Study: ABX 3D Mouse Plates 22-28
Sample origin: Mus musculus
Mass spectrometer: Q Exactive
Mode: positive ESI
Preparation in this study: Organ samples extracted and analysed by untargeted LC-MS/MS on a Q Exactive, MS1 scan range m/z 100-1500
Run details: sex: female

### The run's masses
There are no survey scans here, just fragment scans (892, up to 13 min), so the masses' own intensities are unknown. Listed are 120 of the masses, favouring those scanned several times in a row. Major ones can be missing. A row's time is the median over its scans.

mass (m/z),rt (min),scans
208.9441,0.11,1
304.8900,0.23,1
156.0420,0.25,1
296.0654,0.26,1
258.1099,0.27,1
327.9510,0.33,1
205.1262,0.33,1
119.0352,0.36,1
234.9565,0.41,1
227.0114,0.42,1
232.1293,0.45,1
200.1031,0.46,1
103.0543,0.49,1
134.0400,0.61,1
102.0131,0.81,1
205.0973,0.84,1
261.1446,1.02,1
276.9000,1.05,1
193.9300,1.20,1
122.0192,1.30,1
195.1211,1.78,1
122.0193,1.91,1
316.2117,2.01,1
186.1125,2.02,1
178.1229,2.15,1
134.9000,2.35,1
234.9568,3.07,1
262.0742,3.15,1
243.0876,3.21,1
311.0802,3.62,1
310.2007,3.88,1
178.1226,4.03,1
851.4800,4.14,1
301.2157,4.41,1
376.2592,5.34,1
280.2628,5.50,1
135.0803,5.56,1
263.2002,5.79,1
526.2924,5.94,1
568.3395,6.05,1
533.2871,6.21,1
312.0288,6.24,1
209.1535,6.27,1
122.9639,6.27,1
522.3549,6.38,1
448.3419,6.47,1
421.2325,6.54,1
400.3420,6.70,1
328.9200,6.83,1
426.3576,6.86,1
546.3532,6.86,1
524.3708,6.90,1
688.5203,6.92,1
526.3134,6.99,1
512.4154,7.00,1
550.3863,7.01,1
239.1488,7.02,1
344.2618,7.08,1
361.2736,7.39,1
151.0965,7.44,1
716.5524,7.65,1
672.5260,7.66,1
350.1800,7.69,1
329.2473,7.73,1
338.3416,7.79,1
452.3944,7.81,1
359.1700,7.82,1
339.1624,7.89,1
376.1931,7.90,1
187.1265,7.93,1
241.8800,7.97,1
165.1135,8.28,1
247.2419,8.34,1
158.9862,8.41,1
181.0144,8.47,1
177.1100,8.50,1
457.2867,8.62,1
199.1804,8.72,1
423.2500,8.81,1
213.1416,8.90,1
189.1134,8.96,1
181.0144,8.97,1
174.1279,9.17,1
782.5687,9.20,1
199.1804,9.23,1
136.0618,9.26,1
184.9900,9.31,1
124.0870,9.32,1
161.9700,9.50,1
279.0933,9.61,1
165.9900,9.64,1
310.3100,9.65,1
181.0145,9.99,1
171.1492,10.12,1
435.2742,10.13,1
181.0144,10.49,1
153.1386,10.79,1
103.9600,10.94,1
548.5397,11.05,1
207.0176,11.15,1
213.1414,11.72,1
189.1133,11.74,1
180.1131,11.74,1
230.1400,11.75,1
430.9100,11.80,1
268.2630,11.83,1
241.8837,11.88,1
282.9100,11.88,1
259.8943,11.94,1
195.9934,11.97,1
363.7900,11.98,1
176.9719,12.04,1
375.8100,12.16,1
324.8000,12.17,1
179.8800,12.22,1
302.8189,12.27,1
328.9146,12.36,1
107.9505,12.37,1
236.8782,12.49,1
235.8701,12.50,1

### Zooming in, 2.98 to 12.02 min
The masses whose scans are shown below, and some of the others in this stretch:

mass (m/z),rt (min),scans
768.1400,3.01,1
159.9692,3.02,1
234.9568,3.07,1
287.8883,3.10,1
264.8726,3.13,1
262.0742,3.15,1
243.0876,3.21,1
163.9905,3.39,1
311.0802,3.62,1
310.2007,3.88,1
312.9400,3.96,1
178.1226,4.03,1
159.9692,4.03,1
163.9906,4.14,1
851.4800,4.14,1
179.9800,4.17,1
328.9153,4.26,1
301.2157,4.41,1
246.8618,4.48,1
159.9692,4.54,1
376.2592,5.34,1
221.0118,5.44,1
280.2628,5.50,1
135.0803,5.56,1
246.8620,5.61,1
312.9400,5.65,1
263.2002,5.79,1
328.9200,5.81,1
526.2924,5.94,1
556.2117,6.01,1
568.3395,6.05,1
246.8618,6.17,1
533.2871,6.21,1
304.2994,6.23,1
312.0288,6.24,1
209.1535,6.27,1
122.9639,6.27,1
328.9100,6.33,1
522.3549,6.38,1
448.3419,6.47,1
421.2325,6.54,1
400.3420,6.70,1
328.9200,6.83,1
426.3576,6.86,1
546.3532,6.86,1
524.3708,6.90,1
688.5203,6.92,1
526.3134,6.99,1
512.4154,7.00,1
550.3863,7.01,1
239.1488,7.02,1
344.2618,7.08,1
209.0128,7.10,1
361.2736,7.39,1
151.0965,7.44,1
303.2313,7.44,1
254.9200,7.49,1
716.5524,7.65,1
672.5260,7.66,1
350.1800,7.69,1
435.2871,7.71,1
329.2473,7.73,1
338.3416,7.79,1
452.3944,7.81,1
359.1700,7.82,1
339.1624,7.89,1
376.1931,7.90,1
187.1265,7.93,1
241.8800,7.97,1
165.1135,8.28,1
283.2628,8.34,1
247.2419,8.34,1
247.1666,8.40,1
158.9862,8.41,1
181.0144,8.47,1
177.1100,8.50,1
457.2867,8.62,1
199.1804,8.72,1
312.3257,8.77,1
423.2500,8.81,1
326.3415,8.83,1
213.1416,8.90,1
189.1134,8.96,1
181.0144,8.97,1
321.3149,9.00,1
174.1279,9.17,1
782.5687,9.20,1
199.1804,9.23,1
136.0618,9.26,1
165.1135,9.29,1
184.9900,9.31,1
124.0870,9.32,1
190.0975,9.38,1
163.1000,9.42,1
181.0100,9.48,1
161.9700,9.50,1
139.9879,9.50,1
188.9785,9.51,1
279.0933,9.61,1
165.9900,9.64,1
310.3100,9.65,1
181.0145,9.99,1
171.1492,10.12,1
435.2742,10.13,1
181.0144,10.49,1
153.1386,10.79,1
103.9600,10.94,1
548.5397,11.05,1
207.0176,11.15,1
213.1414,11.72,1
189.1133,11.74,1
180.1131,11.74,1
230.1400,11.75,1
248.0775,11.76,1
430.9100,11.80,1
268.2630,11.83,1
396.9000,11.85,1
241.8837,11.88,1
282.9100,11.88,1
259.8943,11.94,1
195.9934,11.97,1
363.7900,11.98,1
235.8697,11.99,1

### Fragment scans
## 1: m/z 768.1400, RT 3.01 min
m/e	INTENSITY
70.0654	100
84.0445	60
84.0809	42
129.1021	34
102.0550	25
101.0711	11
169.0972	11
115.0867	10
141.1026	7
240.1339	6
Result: Formula: undetermined. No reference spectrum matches.

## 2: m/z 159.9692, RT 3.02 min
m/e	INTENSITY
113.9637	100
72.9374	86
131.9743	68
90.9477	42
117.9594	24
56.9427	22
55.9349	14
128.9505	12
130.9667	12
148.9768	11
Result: Reads as inorganic or metal-containing ion. (p = 0.80)

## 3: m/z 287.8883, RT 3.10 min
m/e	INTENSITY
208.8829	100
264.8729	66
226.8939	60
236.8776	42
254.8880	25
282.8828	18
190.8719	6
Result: Reads as inorganic or metal-containing ion. (p = 0.80)

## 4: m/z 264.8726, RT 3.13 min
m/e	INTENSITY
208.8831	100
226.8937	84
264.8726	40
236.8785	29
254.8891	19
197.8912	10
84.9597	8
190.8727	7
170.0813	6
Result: Reads as inorganic or metal-containing ion. (p = 0.80)

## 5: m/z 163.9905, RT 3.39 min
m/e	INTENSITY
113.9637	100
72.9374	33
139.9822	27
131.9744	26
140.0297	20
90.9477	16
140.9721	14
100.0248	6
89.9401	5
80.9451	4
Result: Reads as inorganic or metal-containing ion. (p = 0.80)

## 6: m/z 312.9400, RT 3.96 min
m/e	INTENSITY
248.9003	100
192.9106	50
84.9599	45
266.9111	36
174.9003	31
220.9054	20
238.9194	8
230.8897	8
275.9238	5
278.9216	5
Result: Reads as inorganic or metal-containing ion. (p = 0.80)

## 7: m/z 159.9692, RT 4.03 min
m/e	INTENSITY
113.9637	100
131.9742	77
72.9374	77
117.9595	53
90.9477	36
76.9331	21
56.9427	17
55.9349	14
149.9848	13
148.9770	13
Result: Reads as inorganic or metal-containing ion. (p = 0.80)

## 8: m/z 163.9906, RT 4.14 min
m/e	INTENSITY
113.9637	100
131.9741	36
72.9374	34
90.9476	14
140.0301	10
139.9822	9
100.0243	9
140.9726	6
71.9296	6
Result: Reads as inorganic or metal-containing ion. (p = 0.80)

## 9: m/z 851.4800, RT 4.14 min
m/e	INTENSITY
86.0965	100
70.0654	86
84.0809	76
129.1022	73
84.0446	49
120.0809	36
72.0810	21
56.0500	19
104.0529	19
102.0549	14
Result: Formula: undetermined. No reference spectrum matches.

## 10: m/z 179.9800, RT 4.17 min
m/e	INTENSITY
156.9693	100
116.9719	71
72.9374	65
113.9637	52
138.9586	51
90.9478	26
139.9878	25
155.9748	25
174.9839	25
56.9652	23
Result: Reads as inorganic or metal-containing ion. (p = 0.80)

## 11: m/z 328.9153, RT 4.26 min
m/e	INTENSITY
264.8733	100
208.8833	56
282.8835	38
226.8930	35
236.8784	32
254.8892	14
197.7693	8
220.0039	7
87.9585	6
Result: Reads as inorganic or metal-containing ion. (p = 0.80)

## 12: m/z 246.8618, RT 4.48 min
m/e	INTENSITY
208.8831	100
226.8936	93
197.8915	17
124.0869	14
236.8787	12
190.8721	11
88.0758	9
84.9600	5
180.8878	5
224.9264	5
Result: Reads as inorganic or metal-containing ion. (p = 0.80)

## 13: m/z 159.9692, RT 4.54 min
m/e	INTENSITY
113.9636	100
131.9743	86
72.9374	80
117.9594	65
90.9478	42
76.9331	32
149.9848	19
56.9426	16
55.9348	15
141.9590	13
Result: Reads as inorganic or metal-containing ion. (p = 0.80)

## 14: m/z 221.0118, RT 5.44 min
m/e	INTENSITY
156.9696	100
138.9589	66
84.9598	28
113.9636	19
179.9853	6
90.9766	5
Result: Reads as inorganic or metal-containing ion. (p = 0.80)

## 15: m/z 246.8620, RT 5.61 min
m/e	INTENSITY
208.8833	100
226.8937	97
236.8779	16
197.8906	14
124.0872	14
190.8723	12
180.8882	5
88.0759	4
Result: Reads as inorganic or metal-containing ion. (p = 0.80)

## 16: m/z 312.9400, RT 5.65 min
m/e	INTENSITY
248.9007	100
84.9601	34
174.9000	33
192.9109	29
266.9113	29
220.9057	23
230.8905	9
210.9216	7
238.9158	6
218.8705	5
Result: Reads as inorganic or metal-containing ion. (p = 0.80)

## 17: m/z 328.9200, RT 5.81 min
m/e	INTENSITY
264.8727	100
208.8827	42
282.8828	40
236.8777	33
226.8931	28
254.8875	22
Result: Reads as inorganic or metal-containing ion. (p = 0.80)

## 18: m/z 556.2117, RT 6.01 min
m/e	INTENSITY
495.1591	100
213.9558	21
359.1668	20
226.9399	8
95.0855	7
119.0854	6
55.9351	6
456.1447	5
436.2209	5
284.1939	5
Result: Formula: undetermined. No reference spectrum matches.

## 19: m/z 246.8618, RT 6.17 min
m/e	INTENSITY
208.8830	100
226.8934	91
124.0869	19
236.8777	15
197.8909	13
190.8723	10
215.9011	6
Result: Reads as inorganic or metal-containing ion. (p = 0.80)

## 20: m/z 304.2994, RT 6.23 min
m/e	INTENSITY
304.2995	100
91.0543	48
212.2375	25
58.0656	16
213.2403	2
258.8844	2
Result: Ion formula C21H38N+; adduct and structure open. (p = 1.00). Class: Benzene and substituted derivatives.
Assigned peaks:
  58.0656 C3H8N+
  91.0543 C7H7+
  212.2375 C14H30N+ (loss of C7H8)
  304.2995 C21H38N+ (precursor)

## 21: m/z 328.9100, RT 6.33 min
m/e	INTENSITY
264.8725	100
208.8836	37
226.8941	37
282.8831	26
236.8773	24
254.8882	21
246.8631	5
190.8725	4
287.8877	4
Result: Reads as inorganic or metal-containing ion. (p = 0.80)

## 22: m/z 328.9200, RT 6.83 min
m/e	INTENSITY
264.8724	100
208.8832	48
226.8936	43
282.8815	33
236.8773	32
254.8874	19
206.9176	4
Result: Reads as inorganic or metal-containing ion. (p = 0.80)

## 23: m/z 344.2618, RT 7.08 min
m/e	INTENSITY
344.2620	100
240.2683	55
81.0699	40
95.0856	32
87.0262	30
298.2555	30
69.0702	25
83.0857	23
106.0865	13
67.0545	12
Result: Likely formula C19H37NO2S ([M+H]+, ion C19H38NO2S+). (p = 0.94).
Possible structures for C19H37NO2S [M+H]+ (probability):
  CCCCCCCCCCCCCCCC1NC(C(=O)O)CS1 (in silico): 21%
  something else: 79%
Assigned peaks:
  67.0545 C5H7+
  69.0702 C5H9+
  81.0699 C6H9+
  83.0857 C6H11+
  87.0262 C4H7S+
  95.0856 C7H11+
  106.0865 C4H12NO2+
  240.2683 C16H34N+
  298.2555 C18H36NS+ (loss of CH2O2)
  344.2620 C19H38NO2S+ (precursor)

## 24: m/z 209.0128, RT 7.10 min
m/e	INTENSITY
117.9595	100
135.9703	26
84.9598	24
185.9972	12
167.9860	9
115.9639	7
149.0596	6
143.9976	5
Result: Reads as inorganic or metal-containing ion. (p = 0.80)

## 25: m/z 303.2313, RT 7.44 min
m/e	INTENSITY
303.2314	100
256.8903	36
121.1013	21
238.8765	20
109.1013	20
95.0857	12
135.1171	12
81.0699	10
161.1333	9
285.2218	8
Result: Ion formula C20H31O2+; adduct and structure open. (p = 1.00).
Assigned peaks:
  81.0699 C6H9+
  95.0857 C7H11+
  109.1013 C8H13+
  121.1013 C9H13+
  135.1171 C10H15+
  161.1333 C12H17+
  285.2218 C20H29O+ (loss of H2O)
  303.2314 C20H31O2+ (precursor)

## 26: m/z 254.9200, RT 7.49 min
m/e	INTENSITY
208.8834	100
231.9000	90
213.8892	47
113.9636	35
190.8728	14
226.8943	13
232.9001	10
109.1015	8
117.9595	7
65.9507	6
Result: Reads as inorganic or metal-containing ion. (p = 0.80)

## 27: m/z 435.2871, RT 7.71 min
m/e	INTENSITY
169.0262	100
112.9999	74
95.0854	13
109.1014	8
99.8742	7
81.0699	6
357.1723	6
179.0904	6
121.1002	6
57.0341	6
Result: Likely formula C22H43O6P ([M+H]+, ion C22H44O6P+). (p = 0.96).
Possible structures for C22H43O6P [M+H]+ (probability):
  CCCCCCCCC=CCCCCCCC=COCC(O)COP(=O)(O)OC (in silico): 15%
  something else: 85%
Assigned peaks:
  57.0341 C3H5O+
  81.0699 C6H9+
  95.0854 C7H11+
  109.1014 C8H13+
  112.9999 CH6O4P+
  121.1002 C9H13+
  169.0262 C4H10O5P+

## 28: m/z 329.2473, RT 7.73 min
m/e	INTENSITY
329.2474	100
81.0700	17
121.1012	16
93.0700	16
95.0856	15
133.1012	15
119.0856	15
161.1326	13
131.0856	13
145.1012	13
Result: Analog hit: FA 20:4;O | [M+H-H2O]+ | delta +26.0157 | +C2H2. (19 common, 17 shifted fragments) That gives C22H33O2+. Suggests C2H2 more (two carbons and a double bond). The formula is firmer than the structure.
Assigned peaks:
  81.0700 C6H9+
  93.0700 C7H9+
  95.0856 C7H11+
  119.0856 C9H11+
  121.1012 C9H13+
  131.0856 C10H11+
  133.1012 C10H13+
  145.1012 C11H13+
  161.1326 C12H17+
  329.2474 C22H33O2+ (precursor)

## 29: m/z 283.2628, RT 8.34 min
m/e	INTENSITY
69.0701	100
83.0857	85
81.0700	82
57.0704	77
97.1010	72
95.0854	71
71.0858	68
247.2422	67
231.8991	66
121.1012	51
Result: Ion formula C18H35O2+; adduct and structure open. (p = 1.00). Class: Fatty Acyls.
Assigned peaks:
  57.0704 C4H9+
  69.0701 C5H9+
  71.0858 C5H11+
  81.0700 C6H9+
  83.0857 C6H11+
  95.0854 C7H11+
  97.1010 C7H13+
  121.1012 C9H13+
  247.2422 C18H31+ (loss of 2 H2O)

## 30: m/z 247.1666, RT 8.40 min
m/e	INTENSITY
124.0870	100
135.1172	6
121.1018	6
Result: Ion formula C12H19N6+; adduct and structure open. (p = 0.98).
Assigned peaks:
  124.0870 C6H10N3+

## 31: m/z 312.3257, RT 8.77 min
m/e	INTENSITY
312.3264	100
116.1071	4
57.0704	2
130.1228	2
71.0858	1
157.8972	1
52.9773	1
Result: Likely formula C20H41NO ([M+H]+, ion C20H42NO+). (p = 0.87).
Assigned peaks:
  57.0704 C4H9+
  71.0858 C5H11+
  116.1071 C6H14NO+
  130.1228 C7H16NO+
  312.3264 C20H42NO+ (precursor)

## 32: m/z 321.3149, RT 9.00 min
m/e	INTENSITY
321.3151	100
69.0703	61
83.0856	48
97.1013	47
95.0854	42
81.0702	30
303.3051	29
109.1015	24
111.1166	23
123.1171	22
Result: Ion formula C22H41O+; adduct and structure open. (p = 1.00). Class: Fatty Acyls.
Assigned peaks:
  69.0703 C5H9+
  81.0702 C6H9+
  83.0856 C6H11+
  95.0854 C7H11+
  97.1013 C7H13+
  109.1015 C8H13+
  111.1166 C8H15+
  123.1171 C9H15+
  303.3051 C22H39+ (loss of H2O)
  321.3151 C22H41O+ (precursor)

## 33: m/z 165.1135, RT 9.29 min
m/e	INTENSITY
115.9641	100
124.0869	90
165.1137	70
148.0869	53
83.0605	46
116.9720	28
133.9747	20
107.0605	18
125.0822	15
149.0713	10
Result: Tentative composition C8H13N4+. (p = 0.88).
Assigned peaks:
  83.0605 C4H7N2+ (loss of C4H6N2)
  107.0605 C6H7N2+ (loss of C2H6N2)
  124.0869 C6H10N3+ (loss of C2H3N)
  125.0822 C5H9N4+ (loss of C3H4)
  148.0869 C8H10N3+ (loss of NH3)
  165.1137 C8H13N4+ (precursor)

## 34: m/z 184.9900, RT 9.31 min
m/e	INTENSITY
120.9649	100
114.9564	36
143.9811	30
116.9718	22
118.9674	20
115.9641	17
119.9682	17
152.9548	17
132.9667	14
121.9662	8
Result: Reads as inorganic or metal-containing ion. (p = 0.80)

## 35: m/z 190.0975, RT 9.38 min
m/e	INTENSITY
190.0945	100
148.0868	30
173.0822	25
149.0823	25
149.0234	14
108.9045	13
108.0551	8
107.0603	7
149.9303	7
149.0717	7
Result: Precursor loses C2H2O to 148.0868. Formula: undetermined. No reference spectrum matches.

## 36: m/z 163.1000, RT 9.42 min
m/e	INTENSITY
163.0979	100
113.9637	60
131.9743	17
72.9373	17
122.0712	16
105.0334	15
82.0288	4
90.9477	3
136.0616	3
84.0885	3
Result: Formula: undetermined. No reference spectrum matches.

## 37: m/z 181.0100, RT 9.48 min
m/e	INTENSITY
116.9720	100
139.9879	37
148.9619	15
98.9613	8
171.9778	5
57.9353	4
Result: Reads as inorganic or metal-containing ion. (p = 0.80)

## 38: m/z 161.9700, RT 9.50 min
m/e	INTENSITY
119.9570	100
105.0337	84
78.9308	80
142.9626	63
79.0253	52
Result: Reads as inorganic or metal-containing ion. (p = 0.65)

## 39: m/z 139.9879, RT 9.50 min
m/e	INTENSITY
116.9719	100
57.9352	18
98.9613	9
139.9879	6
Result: Reads as inorganic or metal-containing ion. (p = 0.80)

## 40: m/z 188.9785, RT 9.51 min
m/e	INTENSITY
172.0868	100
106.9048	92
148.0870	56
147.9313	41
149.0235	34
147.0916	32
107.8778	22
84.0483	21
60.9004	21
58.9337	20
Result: Reads as inorganic or metal-containing ion. A better scan would help confirm this. (p = 0.78)

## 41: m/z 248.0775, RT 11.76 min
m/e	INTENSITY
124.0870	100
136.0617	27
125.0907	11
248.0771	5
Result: Formula: undetermined. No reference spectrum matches.

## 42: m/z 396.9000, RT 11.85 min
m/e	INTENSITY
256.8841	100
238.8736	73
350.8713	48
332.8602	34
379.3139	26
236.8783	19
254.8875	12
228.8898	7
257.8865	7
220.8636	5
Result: Reads as inorganic or metal-containing ion. (p = 0.80)

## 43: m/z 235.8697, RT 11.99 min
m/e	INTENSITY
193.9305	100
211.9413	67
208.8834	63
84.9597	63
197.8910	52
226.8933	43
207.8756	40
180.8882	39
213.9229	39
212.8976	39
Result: Reads as inorganic or metal-containing ion. (p = 0.80)

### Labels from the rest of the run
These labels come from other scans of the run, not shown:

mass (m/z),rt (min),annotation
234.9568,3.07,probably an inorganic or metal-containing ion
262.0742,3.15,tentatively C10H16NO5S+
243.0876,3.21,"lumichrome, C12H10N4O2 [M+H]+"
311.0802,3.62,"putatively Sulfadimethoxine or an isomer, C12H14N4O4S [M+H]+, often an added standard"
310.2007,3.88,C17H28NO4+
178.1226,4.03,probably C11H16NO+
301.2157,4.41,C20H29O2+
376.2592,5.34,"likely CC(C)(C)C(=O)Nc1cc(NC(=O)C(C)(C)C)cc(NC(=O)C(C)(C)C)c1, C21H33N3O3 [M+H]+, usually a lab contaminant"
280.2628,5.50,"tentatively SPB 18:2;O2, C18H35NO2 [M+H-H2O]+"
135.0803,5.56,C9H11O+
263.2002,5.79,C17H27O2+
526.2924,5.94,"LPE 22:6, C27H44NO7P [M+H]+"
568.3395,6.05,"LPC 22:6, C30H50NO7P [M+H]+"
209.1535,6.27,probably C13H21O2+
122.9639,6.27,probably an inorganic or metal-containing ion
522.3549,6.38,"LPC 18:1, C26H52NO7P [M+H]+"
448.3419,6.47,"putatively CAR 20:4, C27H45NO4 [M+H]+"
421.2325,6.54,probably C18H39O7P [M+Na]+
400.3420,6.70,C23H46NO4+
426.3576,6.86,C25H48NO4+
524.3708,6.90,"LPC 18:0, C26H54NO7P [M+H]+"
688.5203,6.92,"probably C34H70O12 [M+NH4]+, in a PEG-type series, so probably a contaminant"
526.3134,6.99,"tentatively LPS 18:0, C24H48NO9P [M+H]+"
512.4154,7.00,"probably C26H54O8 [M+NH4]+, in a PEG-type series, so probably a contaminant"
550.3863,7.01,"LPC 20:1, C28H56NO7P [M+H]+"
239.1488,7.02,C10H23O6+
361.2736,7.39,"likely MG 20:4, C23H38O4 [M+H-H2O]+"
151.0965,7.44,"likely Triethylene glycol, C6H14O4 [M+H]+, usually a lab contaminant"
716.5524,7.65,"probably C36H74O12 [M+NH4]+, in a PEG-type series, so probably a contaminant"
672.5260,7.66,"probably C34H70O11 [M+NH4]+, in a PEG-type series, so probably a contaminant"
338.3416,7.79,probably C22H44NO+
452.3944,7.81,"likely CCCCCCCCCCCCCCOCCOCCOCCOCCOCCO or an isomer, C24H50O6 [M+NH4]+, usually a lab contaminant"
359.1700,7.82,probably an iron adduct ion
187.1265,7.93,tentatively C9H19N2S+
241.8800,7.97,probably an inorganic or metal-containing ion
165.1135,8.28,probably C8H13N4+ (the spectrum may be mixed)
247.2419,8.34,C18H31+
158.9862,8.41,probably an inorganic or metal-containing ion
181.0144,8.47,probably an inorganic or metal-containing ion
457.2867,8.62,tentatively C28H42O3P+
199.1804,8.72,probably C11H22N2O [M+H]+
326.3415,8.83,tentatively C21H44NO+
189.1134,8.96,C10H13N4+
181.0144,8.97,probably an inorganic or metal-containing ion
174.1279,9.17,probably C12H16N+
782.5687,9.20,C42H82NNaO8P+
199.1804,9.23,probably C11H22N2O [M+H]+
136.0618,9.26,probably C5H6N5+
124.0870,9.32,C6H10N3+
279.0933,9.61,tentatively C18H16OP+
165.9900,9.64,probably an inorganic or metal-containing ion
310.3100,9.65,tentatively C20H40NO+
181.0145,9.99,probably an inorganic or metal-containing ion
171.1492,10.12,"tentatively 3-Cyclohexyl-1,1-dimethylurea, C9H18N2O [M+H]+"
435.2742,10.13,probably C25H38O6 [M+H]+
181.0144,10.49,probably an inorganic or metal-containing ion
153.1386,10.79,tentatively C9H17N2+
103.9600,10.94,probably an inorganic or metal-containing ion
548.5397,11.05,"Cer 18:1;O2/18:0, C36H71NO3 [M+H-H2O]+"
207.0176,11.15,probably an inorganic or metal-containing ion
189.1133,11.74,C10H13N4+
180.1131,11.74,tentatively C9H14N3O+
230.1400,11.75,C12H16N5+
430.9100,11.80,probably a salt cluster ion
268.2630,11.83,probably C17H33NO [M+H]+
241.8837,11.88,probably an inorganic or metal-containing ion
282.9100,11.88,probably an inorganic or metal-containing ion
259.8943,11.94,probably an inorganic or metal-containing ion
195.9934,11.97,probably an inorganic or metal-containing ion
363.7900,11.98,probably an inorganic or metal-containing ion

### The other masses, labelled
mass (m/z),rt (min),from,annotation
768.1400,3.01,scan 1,unknown
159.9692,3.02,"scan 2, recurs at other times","probably an inorganic or metal-containing ion (perhaps background, or a peak's tail)"
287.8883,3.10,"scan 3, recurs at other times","probably an inorganic or metal-containing ion (perhaps background, or a peak's tail)"
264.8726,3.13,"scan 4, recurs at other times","probably an inorganic or metal-containing ion (perhaps background, or a peak's tail)"
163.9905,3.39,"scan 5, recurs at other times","probably an inorganic or metal-containing ion (perhaps background, or a peak's tail)"
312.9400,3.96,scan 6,probably an inorganic or metal-containing ion
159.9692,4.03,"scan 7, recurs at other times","probably an inorganic or metal-containing ion (perhaps background, or a peak's tail)"
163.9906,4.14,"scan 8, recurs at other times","probably an inorganic or metal-containing ion (perhaps background, or a peak's tail)"
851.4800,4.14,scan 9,unknown
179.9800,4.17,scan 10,probably an inorganic or metal-containing ion
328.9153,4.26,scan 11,probably an inorganic or metal-containing ion
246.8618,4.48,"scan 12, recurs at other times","probably an inorganic or metal-containing ion (perhaps background, or a peak's tail)"
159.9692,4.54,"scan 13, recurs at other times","probably an inorganic or metal-containing ion (perhaps background, or a peak's tail)"
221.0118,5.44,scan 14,probably an inorganic or metal-containing ion
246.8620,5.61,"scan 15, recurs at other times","probably an inorganic or metal-containing ion (perhaps background, or a peak's tail)"
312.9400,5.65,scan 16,probably an inorganic or metal-containing ion
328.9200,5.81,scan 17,probably an inorganic or metal-containing ion
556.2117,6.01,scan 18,unknown
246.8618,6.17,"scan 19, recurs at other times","probably an inorganic or metal-containing ion (perhaps background, or a peak's tail)"
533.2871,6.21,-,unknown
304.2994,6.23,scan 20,C21H38N+
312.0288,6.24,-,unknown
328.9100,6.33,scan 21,probably an inorganic or metal-containing ion
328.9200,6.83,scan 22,probably an inorganic or metal-containing ion
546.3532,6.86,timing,probably [M+Na]+ of the molecule that gives 524.3708 (LPC 18:0)
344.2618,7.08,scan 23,probably C19H37NO2S [M+H]+
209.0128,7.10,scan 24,probably an inorganic or metal-containing ion
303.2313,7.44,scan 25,C20H31O2+
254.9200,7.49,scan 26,probably an inorganic or metal-containing ion
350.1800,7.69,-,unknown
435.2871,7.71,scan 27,probably C22H43O6P [M+H]+
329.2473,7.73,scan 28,C22H33O2+
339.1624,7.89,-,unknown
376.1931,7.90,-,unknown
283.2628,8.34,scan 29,C18H35O2+
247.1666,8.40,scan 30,C12H19N6+
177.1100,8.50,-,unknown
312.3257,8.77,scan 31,probably C20H41NO [M+H]+
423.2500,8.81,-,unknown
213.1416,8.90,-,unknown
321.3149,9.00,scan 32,C22H41O+
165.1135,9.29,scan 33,tentatively C8H13N4+
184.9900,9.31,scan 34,probably an inorganic or metal-containing ion
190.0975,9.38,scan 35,unknown
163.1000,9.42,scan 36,unknown
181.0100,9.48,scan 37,probably an inorganic or metal-containing ion
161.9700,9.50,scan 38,probably an inorganic or metal-containing ion
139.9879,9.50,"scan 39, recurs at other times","probably an inorganic or metal-containing ion (perhaps background, or a peak's tail)"
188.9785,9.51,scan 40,probably an inorganic or metal-containing ion
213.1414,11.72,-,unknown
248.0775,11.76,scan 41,unknown
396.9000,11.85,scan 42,probably an inorganic or metal-containing ion
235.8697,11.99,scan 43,probably an inorganic or metal-containing ion

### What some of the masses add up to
- At 6.90 min, 2 masses probably come from one molecule, LPC 18:0 (C26H54NO7P): 524.3708 [M+H]+ and 546.3532 [M+Na]+.